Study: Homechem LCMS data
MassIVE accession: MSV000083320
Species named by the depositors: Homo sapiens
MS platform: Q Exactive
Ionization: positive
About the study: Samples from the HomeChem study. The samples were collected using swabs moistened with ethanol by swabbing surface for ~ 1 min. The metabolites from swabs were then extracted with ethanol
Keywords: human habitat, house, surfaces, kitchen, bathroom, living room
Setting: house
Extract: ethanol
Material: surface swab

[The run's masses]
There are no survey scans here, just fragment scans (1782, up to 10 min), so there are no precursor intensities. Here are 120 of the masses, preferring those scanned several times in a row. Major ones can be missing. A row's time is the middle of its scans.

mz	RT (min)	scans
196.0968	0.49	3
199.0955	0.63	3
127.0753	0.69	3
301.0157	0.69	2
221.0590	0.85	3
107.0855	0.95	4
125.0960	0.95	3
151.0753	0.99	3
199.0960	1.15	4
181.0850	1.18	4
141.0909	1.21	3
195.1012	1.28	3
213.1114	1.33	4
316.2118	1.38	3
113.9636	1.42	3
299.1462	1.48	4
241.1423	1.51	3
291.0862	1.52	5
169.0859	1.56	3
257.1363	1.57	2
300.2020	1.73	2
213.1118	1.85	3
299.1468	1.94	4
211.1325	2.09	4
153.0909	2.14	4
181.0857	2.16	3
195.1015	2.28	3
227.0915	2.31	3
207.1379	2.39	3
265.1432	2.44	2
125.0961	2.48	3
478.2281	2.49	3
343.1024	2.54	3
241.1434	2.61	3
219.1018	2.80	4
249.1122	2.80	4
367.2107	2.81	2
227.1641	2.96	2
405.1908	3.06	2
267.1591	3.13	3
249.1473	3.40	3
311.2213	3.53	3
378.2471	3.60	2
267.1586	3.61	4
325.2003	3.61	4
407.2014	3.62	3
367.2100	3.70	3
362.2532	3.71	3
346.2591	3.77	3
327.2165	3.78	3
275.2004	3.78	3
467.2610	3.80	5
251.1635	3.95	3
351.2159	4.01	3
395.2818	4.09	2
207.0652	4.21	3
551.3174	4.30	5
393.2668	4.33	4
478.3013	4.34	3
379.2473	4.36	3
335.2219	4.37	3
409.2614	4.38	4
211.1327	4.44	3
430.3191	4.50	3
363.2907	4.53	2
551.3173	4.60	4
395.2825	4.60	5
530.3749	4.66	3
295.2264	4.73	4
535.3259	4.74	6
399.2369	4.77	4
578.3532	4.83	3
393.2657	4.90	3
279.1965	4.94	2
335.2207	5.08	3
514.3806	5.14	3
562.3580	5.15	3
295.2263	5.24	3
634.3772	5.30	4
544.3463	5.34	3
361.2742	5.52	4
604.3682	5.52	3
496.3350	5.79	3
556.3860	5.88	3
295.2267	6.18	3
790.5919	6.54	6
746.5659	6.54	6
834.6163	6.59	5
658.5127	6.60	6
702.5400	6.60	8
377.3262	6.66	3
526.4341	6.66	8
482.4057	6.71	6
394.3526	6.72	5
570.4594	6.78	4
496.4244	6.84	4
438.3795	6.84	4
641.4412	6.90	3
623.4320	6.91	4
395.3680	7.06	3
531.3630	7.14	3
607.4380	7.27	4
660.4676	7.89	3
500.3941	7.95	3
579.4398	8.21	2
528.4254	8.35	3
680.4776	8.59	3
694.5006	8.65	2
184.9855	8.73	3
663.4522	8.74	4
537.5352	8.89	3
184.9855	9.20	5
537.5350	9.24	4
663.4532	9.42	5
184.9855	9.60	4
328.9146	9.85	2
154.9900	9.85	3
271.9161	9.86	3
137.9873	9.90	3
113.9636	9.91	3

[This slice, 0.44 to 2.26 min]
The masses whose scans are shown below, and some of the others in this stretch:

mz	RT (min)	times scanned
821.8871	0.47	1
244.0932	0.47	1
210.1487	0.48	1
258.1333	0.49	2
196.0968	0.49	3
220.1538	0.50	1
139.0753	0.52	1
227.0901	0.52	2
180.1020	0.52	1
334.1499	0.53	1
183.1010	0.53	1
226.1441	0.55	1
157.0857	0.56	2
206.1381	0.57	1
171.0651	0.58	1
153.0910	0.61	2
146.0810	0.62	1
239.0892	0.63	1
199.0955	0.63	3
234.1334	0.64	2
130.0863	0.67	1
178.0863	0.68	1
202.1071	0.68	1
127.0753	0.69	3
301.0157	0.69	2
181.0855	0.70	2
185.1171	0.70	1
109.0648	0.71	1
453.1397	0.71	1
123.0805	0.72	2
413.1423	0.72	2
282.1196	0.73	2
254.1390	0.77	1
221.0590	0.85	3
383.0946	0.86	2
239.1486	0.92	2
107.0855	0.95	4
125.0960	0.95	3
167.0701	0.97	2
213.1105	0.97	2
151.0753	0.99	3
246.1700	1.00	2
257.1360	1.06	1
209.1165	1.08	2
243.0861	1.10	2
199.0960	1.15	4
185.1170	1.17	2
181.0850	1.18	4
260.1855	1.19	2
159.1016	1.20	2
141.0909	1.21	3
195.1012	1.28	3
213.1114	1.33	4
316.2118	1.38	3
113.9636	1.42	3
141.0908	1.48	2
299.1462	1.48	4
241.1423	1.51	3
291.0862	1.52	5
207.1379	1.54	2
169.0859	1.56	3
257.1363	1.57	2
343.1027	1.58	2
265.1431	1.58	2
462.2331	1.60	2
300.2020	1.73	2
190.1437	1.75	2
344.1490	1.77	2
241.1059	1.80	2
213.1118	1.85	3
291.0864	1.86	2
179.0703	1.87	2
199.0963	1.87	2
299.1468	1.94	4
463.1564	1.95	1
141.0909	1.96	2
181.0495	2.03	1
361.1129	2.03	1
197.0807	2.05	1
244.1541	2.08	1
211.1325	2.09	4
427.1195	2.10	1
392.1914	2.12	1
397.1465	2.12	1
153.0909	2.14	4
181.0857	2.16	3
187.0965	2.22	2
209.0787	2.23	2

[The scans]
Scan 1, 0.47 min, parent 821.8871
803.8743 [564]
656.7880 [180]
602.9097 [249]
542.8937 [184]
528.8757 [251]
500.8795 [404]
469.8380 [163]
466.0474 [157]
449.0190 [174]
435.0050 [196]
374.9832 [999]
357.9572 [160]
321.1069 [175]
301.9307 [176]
Composition C30H19Br2ClF3N3NaO6S+; not identified further. Class: Benzene and substituted derivatives.

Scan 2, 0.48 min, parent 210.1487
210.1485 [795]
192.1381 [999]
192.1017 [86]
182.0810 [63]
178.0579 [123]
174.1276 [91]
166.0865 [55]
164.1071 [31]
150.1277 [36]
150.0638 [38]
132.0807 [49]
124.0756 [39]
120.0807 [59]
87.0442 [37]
Ion C12H20NO2+, likely [M+H]+ of C12H19NO2; structure open.
Annotated peaks: 210.1485 C12H20NO2+ precursor | 192.1381 C12H18NO+ (H2O lost) | 174.1276 C12H16N+ (2 H2O lost) | 166.0865 C9H12NO2+ (C3H8 lost) | 132.0807 C9H10N+ | 120.0807 C8H10N+ (C4H10O2 lost)

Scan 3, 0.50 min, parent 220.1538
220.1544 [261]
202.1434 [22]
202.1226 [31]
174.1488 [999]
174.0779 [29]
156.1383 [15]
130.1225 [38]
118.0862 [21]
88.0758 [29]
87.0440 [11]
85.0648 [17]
Ion C10H22NO4+, likely [M+H]+ of C10H21NO4; structure open. Class: Carboxylic acids and derivatives.
Annotated peaks: 220.1544 C10H22NO4+ precursor | 174.1488 C9H20NO2+ (CH2O2 lost)
Ranked candidates for C10H21NO4 [M+H]+: CC(C)CC(C(=O)O)N(CCO)CCO (in silico) (0.14) | CCC(C)C(C(=O)O)N(CCO)CCO (in silico) (0.05) | none of these (0.81)

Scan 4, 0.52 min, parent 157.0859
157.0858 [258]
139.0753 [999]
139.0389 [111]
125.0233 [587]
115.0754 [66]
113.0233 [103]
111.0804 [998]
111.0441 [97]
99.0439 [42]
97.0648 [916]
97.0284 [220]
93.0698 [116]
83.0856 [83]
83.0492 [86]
Ion C8H13O3+, likely [M+H]+ of C8H12O3; structure open.
Annotated peaks: 157.0858 C8H13O3+ precursor | 139.0753 C8H11O2+ (H2O lost) | 115.0754 C6H11O2+ (C2H2O lost) | 113.0233 C5H5O3+ (C3H8 lost) | 111.0804 C7H11O+ (CH2O2 lost) | 111.0441 C6H7O2+ (C2H6O lost) | 99.0439 C5H7O2+ (C3H6O lost) | 97.0648 C6H9O+ (C2H4O2 lost) | 97.0284 C5H5O2+ (C3H8O lost) | 93.0698 C7H9+ (CH2O2 + H2O lost) | 83.0856 C6H11+ (C2H2O3 lost) | 83.0492 C5H7O+ (C3H6O2 lost)

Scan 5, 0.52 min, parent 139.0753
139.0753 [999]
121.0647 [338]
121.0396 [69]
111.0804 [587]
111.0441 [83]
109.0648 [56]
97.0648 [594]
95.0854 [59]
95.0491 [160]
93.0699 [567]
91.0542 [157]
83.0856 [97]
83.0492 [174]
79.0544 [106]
Appears at about the same time as scan 4, and the two masses fit one molecule, C8H12O3, as [M+H]+ there and [M+H-H2O]+ here. That would make the ion C8H11O2+.
Annotated peaks: 139.0753 C8H11O2+ precursor | 121.0647 C8H9O+ (H2O lost) | 111.0804 C7H11O+ (CO lost) | 111.0441 C6H7O2+ (C2H4 lost) | 109.0648 C7H9O+ (CH2O lost) | 97.0648 C6H9O+ (C2H2O lost) | 95.0854 C7H11+ (CO2 lost) | 95.0491 C6H7O+ (C2H4O lost) | 93.0699 C7H9+ (CH2O2 lost) | 91.0542 C7H7+ (CH4O2 lost) | 83.0856 C6H11+ (C2O2 lost) | 83.0492 C5H7O+ (C3H4O lost) | 79.0544 C6H7+ (C2H4O2 lost)

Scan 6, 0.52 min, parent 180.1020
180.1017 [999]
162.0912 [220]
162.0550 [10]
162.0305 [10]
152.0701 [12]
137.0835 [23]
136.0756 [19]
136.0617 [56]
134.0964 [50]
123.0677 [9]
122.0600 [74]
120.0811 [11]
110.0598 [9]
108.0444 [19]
Composition C10H14NO2+; not identified further.
Annotated peaks: 180.1017 C10H14NO2+ precursor | 162.0912 C10H12NO+ (H2O lost) | 152.0701 C8H10NO2+ (C2H4 lost) | 137.0835 C8H11NO+• | 136.0756 C8H10NO+ (C2H4O lost) | 134.0964 C9H12N+ (CH2O2 lost) | 122.0600 C7H8NO+ (C3H6O lost) | 120.0811 C8H10N+ (C2H4O2 lost) | 110.0598 C6H8NO+ (C4H6O lost) | 108.0444 C6H6NO+ (C4H8O lost)

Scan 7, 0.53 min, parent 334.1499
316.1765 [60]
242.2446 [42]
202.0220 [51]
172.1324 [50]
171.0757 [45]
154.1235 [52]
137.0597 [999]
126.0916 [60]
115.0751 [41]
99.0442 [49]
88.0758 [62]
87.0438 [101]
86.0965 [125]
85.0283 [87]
Ion C14H24NO8+, likely [M+NH4]+ of C14H20O8; structure open.
Annotated peaks: 172.1324 C9H18NO2+ (C5H6O6 lost) | 154.1235 C9H16NO+ (C5H8O7 lost) | 137.0597 C8H9O2+ (C6H15NO6 lost) | 115.0751 C6H11O2+ | 99.0442 C5H7O2+ | 87.0438 C4H7O2+ | 85.0283 C4H5O2+

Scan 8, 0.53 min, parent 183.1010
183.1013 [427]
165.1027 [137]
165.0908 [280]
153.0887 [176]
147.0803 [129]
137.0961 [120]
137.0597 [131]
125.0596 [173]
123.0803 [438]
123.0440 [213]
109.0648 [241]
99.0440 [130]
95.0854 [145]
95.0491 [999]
Composition C10H15O3+; not identified further.
Annotated peaks: 183.1013 C10H15O3+ precursor | 165.0908 C10H13O2+ (H2O lost) | 147.0803 C10H11O+ (2 H2O lost) | 137.0961 C9H13O+ (CH2O2 lost) | 137.0597 C8H9O2+ (C2H6O lost) | 125.0596 C7H9O2+ (C3H6O lost) | 123.0440 C7H7O2+ (C3H8O lost) | 109.0648 C7H9O+ (C3H6O2 lost) | 99.0440 C5H7O2+ (C5H8O lost) | 95.0854 C7H11+ (C3H4O3 lost) | 95.0491 C6H7O+ (C4H8O2 lost)

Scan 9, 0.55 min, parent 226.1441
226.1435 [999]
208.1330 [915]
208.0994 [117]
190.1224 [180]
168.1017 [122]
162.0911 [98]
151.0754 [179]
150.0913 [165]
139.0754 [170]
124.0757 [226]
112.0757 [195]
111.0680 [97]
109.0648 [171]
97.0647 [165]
Ion C12H20NO3+, likely [M+H]+ of C12H19NO3; structure open.
Annotated peaks: 226.1435 C12H20NO3+ precursor | 208.1330 C12H18NO2+ (H2O lost) | 190.1224 C12H16NO+ (2 H2O lost) | 168.1017 C9H14NO2+ (C3H6O lost) | 162.0911 C10H12NO+ | 151.0754 C9H11O2+ (C3H9NO lost) | 150.0913 C9H12NO+ (C3H8O2 lost) | 139.0754 C8H11O2+ (C4H9NO lost) | 124.0757 C7H10NO+ (C5H10O2 lost) | 112.0757 C6H10NO+ (C6H10O2 lost) | 109.0648 C7H9O+ (C5H11NO2 lost) | 97.0647 C6H9O+ (C6H11NO2 lost)

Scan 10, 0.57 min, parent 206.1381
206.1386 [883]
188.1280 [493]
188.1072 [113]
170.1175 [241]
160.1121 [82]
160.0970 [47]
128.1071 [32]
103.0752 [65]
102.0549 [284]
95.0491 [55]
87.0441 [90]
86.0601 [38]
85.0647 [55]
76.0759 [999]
Formula C9H19NO4, ion [M+H]+. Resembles Dexpanthenol (CC(C)(CO)C(O)C(=O)NCCCO) but not peak for peak; possibly an isomer.
Annotated peaks: 206.1386 C9H20NO4+ precursor | 188.1280 C9H18NO3+ (H2O lost) | 170.1175 C9H16NO2+ (2 H2O lost) | 103.0752 C5H11O2+ (C4H9NO2 lost) | 102.0549 C4H8NO2+ (C5H12O2 lost) | 95.0491 C6H7O+ | 86.0601 C4H8NO+ (C5H12O3 lost) | 85.0647 C5H9O+ (C4H11NO3 lost) | 76.0759 C3H10NO+ (C6H10O3 lost)

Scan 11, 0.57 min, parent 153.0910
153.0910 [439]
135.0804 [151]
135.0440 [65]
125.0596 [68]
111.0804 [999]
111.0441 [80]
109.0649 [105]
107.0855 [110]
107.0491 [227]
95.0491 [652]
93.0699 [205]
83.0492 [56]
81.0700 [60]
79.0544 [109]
Composition C9H13O2+; not identified further.
Annotated peaks: 153.0910 C9H13O2+ precursor | 125.0596 C7H9O2+ (C2H4 lost) | 111.0804 C7H11O+ (C2H2O lost) | 111.0441 C6H7O2+ (C3H6 lost) | 109.0649 C7H9O+ (C2H4O lost) | 107.0855 C8H11+ (CH2O2 lost) | 107.0491 C7H7O+ (C2H6O lost) | 95.0491 C6H7O+ (C3H6O lost) | 93.0699 C7H9+ (C2H4O2 lost) | 83.0492 C5H7O+ (C4H6O lost) | 81.0700 C6H9+ (C3H4O2 lost) | 79.0544 C6H7+ (C3H6O2 lost)

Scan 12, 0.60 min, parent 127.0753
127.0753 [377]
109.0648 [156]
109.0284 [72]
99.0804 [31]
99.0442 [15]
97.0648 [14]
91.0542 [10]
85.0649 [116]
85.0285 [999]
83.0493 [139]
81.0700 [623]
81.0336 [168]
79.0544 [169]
Composition C7H11O2+; not identified further.
Annotated peaks: 127.0753 C7H11O2+ precursor | 109.0648 C7H9O+ (H2O lost) | 85.0649 C5H9O+ (C2H2O lost) | 85.0285 C4H5O2+ (C3H6 lost) | 83.0493 C5H7O+ (C2H4O lost) | 81.0700 C6H9+ (CH2O2 lost) | 81.0336 C5H5O+ (C2H6O lost) | 79.0544 C6H7+ (CH4O2 lost)

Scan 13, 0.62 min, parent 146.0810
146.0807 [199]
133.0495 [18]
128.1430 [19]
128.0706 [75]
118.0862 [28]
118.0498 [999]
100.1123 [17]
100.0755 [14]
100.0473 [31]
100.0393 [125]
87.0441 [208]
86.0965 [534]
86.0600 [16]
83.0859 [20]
Ion C6H12NO3+, likely [M+H]+ of C6H11NO3; structure open. Class: Carboxylic acids and derivatives.
Annotated peaks: 146.0807 C6H12NO3+ precursor | 128.0706 C6H10NO2+ (H2O lost) | 118.0498 C4H8NO3+ (C2H4 lost) | 100.0393 C4H6NO2+ (C2H6O lost) | 87.0441 C4H7O2+ (C2H5NO lost)

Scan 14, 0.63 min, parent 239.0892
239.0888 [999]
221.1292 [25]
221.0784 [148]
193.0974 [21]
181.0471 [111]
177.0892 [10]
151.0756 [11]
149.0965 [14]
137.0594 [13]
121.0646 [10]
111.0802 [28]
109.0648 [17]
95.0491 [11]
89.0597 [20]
Ion C10H16NaO5+, likely [M+Na]+ of C10H16O5; structure open.
Annotated peaks: 239.0888 C10H16NaO5+ precursor | 221.0784 C10H14NaO4+ (H2O lost) | 181.0471 C7H10NaO4+ (C3H6O lost) | 177.0892 C9H14NaO2+ (CH2O3 lost) | 151.0756 C9H11O2+ | 137.0594 C8H9O2+ | 121.0646 C8H9O+ | 111.0802 C7H11O+ (C3H5NaO4 lost) | 109.0648 C7H9O+ (C3H7NaO4 lost) | 95.0491 C6H7O+ (C4H9NaO4 lost) | 89.0597 C4H9O2+ (C6H7NaO3 lost)

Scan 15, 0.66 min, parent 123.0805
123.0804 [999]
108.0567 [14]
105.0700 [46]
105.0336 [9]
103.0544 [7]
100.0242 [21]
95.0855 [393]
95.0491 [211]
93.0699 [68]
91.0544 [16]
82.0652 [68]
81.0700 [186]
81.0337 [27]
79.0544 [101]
Composition C8H11O+; not identified further.
Annotated peaks: 105.0700 C8H9+ (H2O lost) | 95.0855 C7H11+ (CO lost) | 95.0491 C6H7O+ (C2H4 lost) | 93.0699 C7H9+ (CH2O lost) | 91.0544 C7H7+ (CH4O lost) | 81.0700 C6H9+ (C2H2O lost) | 81.0337 C5H5O+ (C3H6 lost) | 79.0544 C6H7+ (C2H4O lost)

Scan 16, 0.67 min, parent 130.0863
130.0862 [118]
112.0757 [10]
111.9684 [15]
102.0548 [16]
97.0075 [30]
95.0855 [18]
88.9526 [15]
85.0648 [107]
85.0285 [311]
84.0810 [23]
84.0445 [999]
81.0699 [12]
Composition C6H12NO2+; not identified further.
Annotated peaks: 130.0862 C6H12NO2+ precursor | 85.0648 C5H9O+ (CH3NO lost) | 85.0285 C4H5O2+ (C2H7N lost) | 84.0445 C4H6NO+ (C2H6O lost)

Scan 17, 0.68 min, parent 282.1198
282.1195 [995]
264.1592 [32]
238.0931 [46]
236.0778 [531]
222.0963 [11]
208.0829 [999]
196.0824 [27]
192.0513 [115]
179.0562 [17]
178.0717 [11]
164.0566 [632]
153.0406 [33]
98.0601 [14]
Ion C11H16N5O4+, likely [M+H]+ of C11H15N5O4; structure open.
Annotated peaks: 282.1195 C11H16N5O4+ precursor | 238.0931 C9H12N5O3+ (C2H4O lost) | 236.0778 C9H10N5O3+ (C2H6O lost) | 208.0829 C8H10N5O2+ (C3H6O2 lost) | 192.0513 C7H6N5O2+ (C4H10O2 lost) | 164.0566 C6H6N5O+ (C5H10O3 lost)

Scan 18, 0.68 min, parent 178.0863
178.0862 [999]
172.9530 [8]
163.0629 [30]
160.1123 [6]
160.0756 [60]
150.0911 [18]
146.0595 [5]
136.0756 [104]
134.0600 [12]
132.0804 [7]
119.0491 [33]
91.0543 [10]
Composition C10H12NO2+; not identified further.
Annotated peaks: 178.0862 C10H12NO2+ precursor | 163.0629 C9H9NO2+• | 160.0756 C10H10NO+ (H2O lost) | 150.0911 C9H12NO+ (CO lost) | 146.0595 C9H8NO+ (CH4O lost) | 136.0756 C8H10NO+ (C2H2O lost) | 134.0600 C8H8NO+ (C2H4O lost) | 132.0804 C9H10N+ (CH2O2 lost) | 119.0491 C8H7O+ (C2H5NO lost) | 91.0543 C7H7+ (C3H5NO2 lost)

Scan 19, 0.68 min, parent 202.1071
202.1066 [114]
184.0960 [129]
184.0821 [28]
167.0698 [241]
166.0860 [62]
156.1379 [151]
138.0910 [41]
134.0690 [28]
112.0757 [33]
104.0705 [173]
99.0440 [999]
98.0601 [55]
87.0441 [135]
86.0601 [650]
Composition C9H16NO4+; not identified further. Class: Carboxylic acids and derivatives.
Annotated peaks: 202.1066 C9H16NO4+ precursor | 184.0960 C9H14NO3+ (H2O lost) | 167.0698 C9H11O3+ (H2O + NH3 lost) | 166.0860 C9H12NO2+ (2 H2O lost) | 138.0910 C8H12NO+ (CH2O2 + H2O lost) | 104.0705 C4H10NO2+ (C5H6O2 lost) | 99.0440 C5H7O2+ (C4H9NO2 lost) | 98.0601 C5H8NO+ (C4H8O3 lost) | 87.0441 C4H7O2+ (C5H9NO2 lost) | 86.0601 C4H8NO+ (C5H8O3 lost)

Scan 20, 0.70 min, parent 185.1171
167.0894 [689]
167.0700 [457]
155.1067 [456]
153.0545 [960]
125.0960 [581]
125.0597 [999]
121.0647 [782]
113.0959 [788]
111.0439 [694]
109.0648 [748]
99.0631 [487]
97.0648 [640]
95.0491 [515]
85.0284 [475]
Ion C10H17O3+, likely [M+H]+ of C10H16O3; structure open.
Annotated peaks: 155.1067 C9H15O2+ (CH2O lost) | 125.0597 C7H9O2+ (C3H8O lost) | 121.0647 C8H9O+ | 113.0959 C7H13O+ (C3H4O2 lost) | 111.0439 C6H7O2+ (C4H10O lost) | 109.0648 C7H9O+ (C3H8O2 lost) | 97.0648 C6H9O+ (C4H8O2 lost) | 95.0491 C6H7O+ (C4H10O2 lost) | 85.0284 C4H5O2+ (C6H12O lost)

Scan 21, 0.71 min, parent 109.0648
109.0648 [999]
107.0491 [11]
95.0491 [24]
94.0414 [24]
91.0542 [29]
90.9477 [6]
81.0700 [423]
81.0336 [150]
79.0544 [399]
Composition C7H9O+; not identified further.
Annotated peaks: 109.0648 C7H9O+ precursor | 95.0491 C6H7O+ (CH2 lost) | 91.0542 C7H7+ (H2O lost) | 81.0700 C6H9+ (CO lost) | 81.0336 C5H5O+ (C2H4 lost) | 79.0544 C6H7+ (CH2O lost)

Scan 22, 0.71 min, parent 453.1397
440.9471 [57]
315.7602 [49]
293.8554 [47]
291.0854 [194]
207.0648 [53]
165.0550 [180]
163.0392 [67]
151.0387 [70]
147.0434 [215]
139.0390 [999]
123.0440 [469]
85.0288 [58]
Ion C21H25O11+, likely [M+H]+ of C21H24O11; structure open. Class: Flavonoids.
Annotated peaks: 291.0854 C15H15O6+ (C6H10O5 lost) | 207.0648 C11H11O4+ | 165.0550 C9H9O3+ | 163.0392 C9H7O3+ | 151.0387 C8H7O3+ | 147.0434 C9H7O2+ | 139.0390 C7H7O3+ | 123.0440 C7H7O2+ | 85.0288 C4H5O2+
Ranked candidates for C21H24O11 [M+H]+: Catechin 7-O-glucopyranoside, OCC1OC(Oc2cc(O)c3c(c2)OC(c2ccc(O)c(O)c2)C(O)C3)C(O)C(O)C1O (0.50) | Catechin-5-O-glucoside, OCC1OC(Oc2cc(O)cc3c2CC(O)C(c2ccc(O)c(O)c2)O3)C(O)C(O)C1O (0.17) | Catechin 4'-O-glucopyranoside, OCC1OC(Oc2ccc(C3Oc4cc(O)cc(O)c4CC3O)cc2O)C(O)C(O)C1O (0.07) | Catechin 3'-glucoside, OCC1OC(Oc2cc(C3Oc4cc(O)cc(O)c4CC3O)ccc2O)C(O)C(O)C1O (0.05) | none of these (0.21)

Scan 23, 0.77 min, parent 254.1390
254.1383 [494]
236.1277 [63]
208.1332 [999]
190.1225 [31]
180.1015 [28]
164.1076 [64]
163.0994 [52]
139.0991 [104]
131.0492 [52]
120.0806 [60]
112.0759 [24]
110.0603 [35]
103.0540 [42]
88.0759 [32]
Ion C13H20NO4+, likely [M+H]+ of C13H19NO4; structure open. Class: Carboxylic acids and derivatives.
Annotated peaks: 254.1383 C13H20NO4+ precursor | 236.1277 C13H18NO3+ (H2O lost) | 208.1332 C12H18NO2+ (CH2O2 lost) | 164.1076 C10H14NO+ (C3H6O3 lost) | 131.0492 C9H7O+ | 120.0806 C8H10N+ (C5H10O4 lost) | 103.0540 C8H7+ (C5H13NO4 lost)
Ranked candidates for C13H19NO4 [M+H]+: 2-[bis(2-hydroxyethyl)amino]-3-phenylpropanoic acid, O=C(O)C(Cc1ccccc1)N(CCO)CCO (0.39) | none of these (0.61)

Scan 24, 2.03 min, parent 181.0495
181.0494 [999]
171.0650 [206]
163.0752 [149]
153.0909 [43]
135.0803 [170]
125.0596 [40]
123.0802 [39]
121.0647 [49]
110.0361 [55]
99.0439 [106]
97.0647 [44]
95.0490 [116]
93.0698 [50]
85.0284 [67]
Composition C9H9O4+; not identified further.
Annotated peaks: 181.0494 C9H9O4+ precursor | 125.0596 C7H9O2+ (C2O2 lost) | 110.0361 C6H6O2+• | 99.0439 C5H7O2+ (C4H2O2 lost) | 97.0647 C6H9O+ (C3O3 lost) | 95.0490 C6H7O+ (C3H2O3 lost) | 93.0698 C7H9+ (C2O4 lost) | 85.0284 C4H5O2+ (C5H4O2 lost)

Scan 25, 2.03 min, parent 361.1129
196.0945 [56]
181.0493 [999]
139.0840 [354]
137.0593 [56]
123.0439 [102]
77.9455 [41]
Tentative composition C15H21O10+.
Annotated peaks: 181.0493 C9H9O4+ (C6H12O6 lost) | 137.0593 C8H9O2+ | 123.0439 C7H7O2+

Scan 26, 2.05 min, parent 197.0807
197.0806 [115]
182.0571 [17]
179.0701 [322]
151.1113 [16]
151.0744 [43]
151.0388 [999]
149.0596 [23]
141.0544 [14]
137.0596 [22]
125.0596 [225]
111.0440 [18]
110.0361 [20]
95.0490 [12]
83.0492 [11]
[M+H]+ of C10H12O4; best candidate, uncertain: beta-Hydroxypropiovanillone, COc1cc(C(=O)CCO)ccc1O. Class: Organooxygen compounds.
Annotated peaks: 197.0806 C10H13O4+ precursor | 179.0701 C10H11O3+ (H2O lost) | 151.0744 C9H11O2+ (CH2O2 lost) | 151.0388 C8H7O3+ (C2H6O lost) | 125.0596 C7H9O2+ (C3H4O2 lost)
Ranked candidates for C10H12O4 [M+H]+: beta-Hydroxypropiovanillone, COc1cc(C(=O)CCO)ccc1O (0.59) | 3-hydroxy-1-(3-hydroxy-4-methoxyphenyl)propan-1-one, COc1ccc(C(=O)CCO)cc1O (0.03) | none of these (0.38)

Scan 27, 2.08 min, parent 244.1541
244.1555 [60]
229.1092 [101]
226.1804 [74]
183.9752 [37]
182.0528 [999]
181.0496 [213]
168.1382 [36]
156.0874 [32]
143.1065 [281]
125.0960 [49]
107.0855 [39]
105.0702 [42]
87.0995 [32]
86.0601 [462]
Composition C12H22NO4+; not identified further. This ion alone may not settle the call. Much of the strong signal is not assigned to this ion.

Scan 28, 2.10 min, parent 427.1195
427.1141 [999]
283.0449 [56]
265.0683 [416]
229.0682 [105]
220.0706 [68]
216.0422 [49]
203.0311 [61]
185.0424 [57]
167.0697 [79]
Formula candidates: C17H24NaO11+ 0.38. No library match.

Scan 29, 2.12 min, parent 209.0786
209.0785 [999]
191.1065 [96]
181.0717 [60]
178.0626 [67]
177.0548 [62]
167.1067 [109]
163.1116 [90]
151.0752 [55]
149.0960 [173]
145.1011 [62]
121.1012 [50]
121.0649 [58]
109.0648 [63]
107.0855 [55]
Fragments with one fitting formula: 109.0648 C7H9O+, 107.0855 C8H11+. No confident formula. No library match.

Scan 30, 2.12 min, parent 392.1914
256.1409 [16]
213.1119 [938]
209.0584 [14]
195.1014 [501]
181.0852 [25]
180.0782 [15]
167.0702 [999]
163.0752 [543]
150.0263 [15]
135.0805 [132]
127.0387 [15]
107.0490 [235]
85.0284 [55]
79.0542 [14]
Tentatively Dihydrosyringin, COc1cc(CCCO)cc(OC)c1OC1OC(CO)C(O)C(O)C1O or a related isomer (C17H26O9, [M+NH4]+). Class: Organooxygen compounds.
Annotated peaks: 213.1119 C11H17O4+ (C6H13NO5 lost) | 195.1014 C11H15O3+ (C6H15NO6 lost) | 167.0702 C9H11O3+ | 163.0752 C10H11O2+ | 107.0490 C7H7O+ | 85.0284 C4H5O2+

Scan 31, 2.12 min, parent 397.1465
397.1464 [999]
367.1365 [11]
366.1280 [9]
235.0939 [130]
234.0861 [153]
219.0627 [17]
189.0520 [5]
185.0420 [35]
Elutes with scan 30, and together they fit one molecule, C17H26O9, as [M+NH4]+ there and [M+Na]+ here. Tentatively Dihydrosyringin, COc1cc(CCCO)cc(OC)c1OC1OC(CO)C(O)C(O)C1O or a related isomer (C17H26O9, [M+Na]+). Class: Organooxygen compounds.
Annotated peaks: 397.1464 C17H26NaO9+ precursor | 367.1365 C16H24NaO8+ (CH2O lost) | 235.0939 C11H16NaO4+ (C6H10O5 lost) | 234.0861 C11H15NaO4+• | 219.0627 C10H12NaO4+ (C7H14O5 lost) | 185.0420 C6H10NaO5+

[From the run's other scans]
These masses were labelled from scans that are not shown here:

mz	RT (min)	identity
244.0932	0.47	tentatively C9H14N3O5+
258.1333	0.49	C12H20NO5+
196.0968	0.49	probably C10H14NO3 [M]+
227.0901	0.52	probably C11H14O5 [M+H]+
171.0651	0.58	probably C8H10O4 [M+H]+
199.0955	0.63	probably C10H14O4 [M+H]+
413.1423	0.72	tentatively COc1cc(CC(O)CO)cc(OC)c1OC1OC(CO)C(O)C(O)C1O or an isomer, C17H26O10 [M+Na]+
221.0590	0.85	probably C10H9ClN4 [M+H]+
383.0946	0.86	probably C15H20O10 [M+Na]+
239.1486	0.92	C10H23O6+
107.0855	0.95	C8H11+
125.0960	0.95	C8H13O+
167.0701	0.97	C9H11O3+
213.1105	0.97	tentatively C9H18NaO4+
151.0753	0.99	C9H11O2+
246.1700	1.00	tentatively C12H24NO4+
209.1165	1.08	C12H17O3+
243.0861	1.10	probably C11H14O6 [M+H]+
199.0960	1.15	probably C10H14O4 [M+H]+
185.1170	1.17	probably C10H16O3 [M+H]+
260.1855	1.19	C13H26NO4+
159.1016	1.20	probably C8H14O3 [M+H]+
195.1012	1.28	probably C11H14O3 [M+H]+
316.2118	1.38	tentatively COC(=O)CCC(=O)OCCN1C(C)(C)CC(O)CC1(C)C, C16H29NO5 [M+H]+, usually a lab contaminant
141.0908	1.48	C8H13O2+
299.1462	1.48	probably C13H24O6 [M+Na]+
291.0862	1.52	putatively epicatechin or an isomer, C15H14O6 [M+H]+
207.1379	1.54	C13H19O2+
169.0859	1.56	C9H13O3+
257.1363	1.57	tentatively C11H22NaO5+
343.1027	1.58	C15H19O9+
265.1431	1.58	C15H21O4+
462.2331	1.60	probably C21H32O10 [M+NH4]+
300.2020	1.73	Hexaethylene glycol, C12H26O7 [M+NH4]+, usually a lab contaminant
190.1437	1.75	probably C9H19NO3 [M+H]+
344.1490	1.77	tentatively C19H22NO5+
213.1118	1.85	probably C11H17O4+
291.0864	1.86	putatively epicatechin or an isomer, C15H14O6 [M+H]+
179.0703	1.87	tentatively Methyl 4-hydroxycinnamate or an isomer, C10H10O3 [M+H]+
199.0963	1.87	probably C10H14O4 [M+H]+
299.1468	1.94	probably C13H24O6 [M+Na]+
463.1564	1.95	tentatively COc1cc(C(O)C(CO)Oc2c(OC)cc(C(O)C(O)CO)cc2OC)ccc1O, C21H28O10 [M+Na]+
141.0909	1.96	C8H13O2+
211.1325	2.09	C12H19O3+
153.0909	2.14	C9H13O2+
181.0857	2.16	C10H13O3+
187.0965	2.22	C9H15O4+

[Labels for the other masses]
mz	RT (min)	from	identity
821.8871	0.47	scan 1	C30H19Br2ClF3N3NaO6S+
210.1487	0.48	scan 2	probably C12H19NO2 [M+H]+
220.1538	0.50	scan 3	probably C10H21NO4 [M+H]+
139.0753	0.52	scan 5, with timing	probably [M+H-H2O]+ of the molecule that gives 157.0857 (C8H12O3)
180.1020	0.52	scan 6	C10H14NO2+
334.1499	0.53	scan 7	probably C14H20O8 [M+NH4]+
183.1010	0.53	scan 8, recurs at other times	C10H15O3+ (perhaps background, or a peak's tail)
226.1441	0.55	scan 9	probably C12H19NO3 [M+H]+
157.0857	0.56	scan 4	probably C8H12O3 [M+H]+
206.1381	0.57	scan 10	tentatively Dexpanthenol or an isomer, C9H19NO4 [M+H]+
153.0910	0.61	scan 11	C9H13O2+
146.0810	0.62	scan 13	probably C6H11NO3 [M+H]+
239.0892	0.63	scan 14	probably C10H16O5 [M+Na]+
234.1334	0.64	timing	probably [M+NH4]+ of the molecule that gives 239.0892 (C10H16O5)
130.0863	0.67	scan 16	C6H12NO2+
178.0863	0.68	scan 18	C10H12NO2+
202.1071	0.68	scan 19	C9H16NO4+
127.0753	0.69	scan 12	C7H11O2+
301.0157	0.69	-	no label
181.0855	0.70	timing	probably [M+H-H2O]+ of the molecule that gives 199.0955 (C10H14O4)
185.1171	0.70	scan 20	probably C10H16O3 [M+H]+
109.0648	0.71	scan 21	C7H9O+
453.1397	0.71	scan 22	probably C21H24O11 [M+H]+
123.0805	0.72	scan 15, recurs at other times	C8H11O+ (perhaps background, or a peak's tail)
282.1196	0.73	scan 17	probably C11H15N5O4 [M+H]+
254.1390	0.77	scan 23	probably C13H19NO4 [M+H]+
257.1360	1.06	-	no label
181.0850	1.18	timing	probably [M+H-H2O]+ of the molecule that gives 199.0960 (C10H14O4)
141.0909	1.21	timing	probably [M+H-H2O]+ of the molecule that gives 159.1016 (C8H14O3)
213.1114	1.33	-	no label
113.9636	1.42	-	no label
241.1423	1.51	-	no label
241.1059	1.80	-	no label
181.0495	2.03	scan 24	C9H9O4+
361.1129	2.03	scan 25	tentatively C15H21O10+
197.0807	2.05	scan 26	tentatively beta-Hydroxypropiovanillone, C10H12O4 [M+H]+
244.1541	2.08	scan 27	probably C12H22NO4+ (the spectrum may be mixed)
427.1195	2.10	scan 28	no label
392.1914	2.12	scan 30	tentatively Dihydrosyringin or an isomer, C17H26O9 [M+NH4]+
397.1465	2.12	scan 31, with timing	probably [M+Na]+ of the molecule that gives 392.1914 (tentatively Dihydrosyringin or an isomer)
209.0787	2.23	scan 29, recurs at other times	no label (perhaps background, or a peak's tail)

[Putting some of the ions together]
- At 0.56 min, 2 masses probably come from one molecule, C8H12O3: 157.0857 [M+H]+ and 139.0753 [M+H-H2O]+.
- At 0.63 min, 2 masses probably come from one molecule, C10H16O5: 239.0892 [M+Na]+ and 234.1334 [M+NH4]+.
- At 0.63 min, 2 masses probably come from one molecule, C10H14O4: 199.0955 [M+H]+ and 181.0855 [M+H-H2O]+.
- At 1.15 min, 2 masses probably come from one molecule, C10H14O4: 199.0960 [M+H]+ and 181.0850 [M+H-H2O]+.
- At 1.20 min, 2 masses probably come from one molecule, C8H14O3: 159.1016 [M+H]+ and 141.0909 [M+H-H2O]+.
- At 2.12 min, 2 masses probably come from one molecule, tentatively Dihydrosyringin or an isomer (C17H26O9): 392.1914 [M+NH4]+ and 397.1465 [M+Na]+.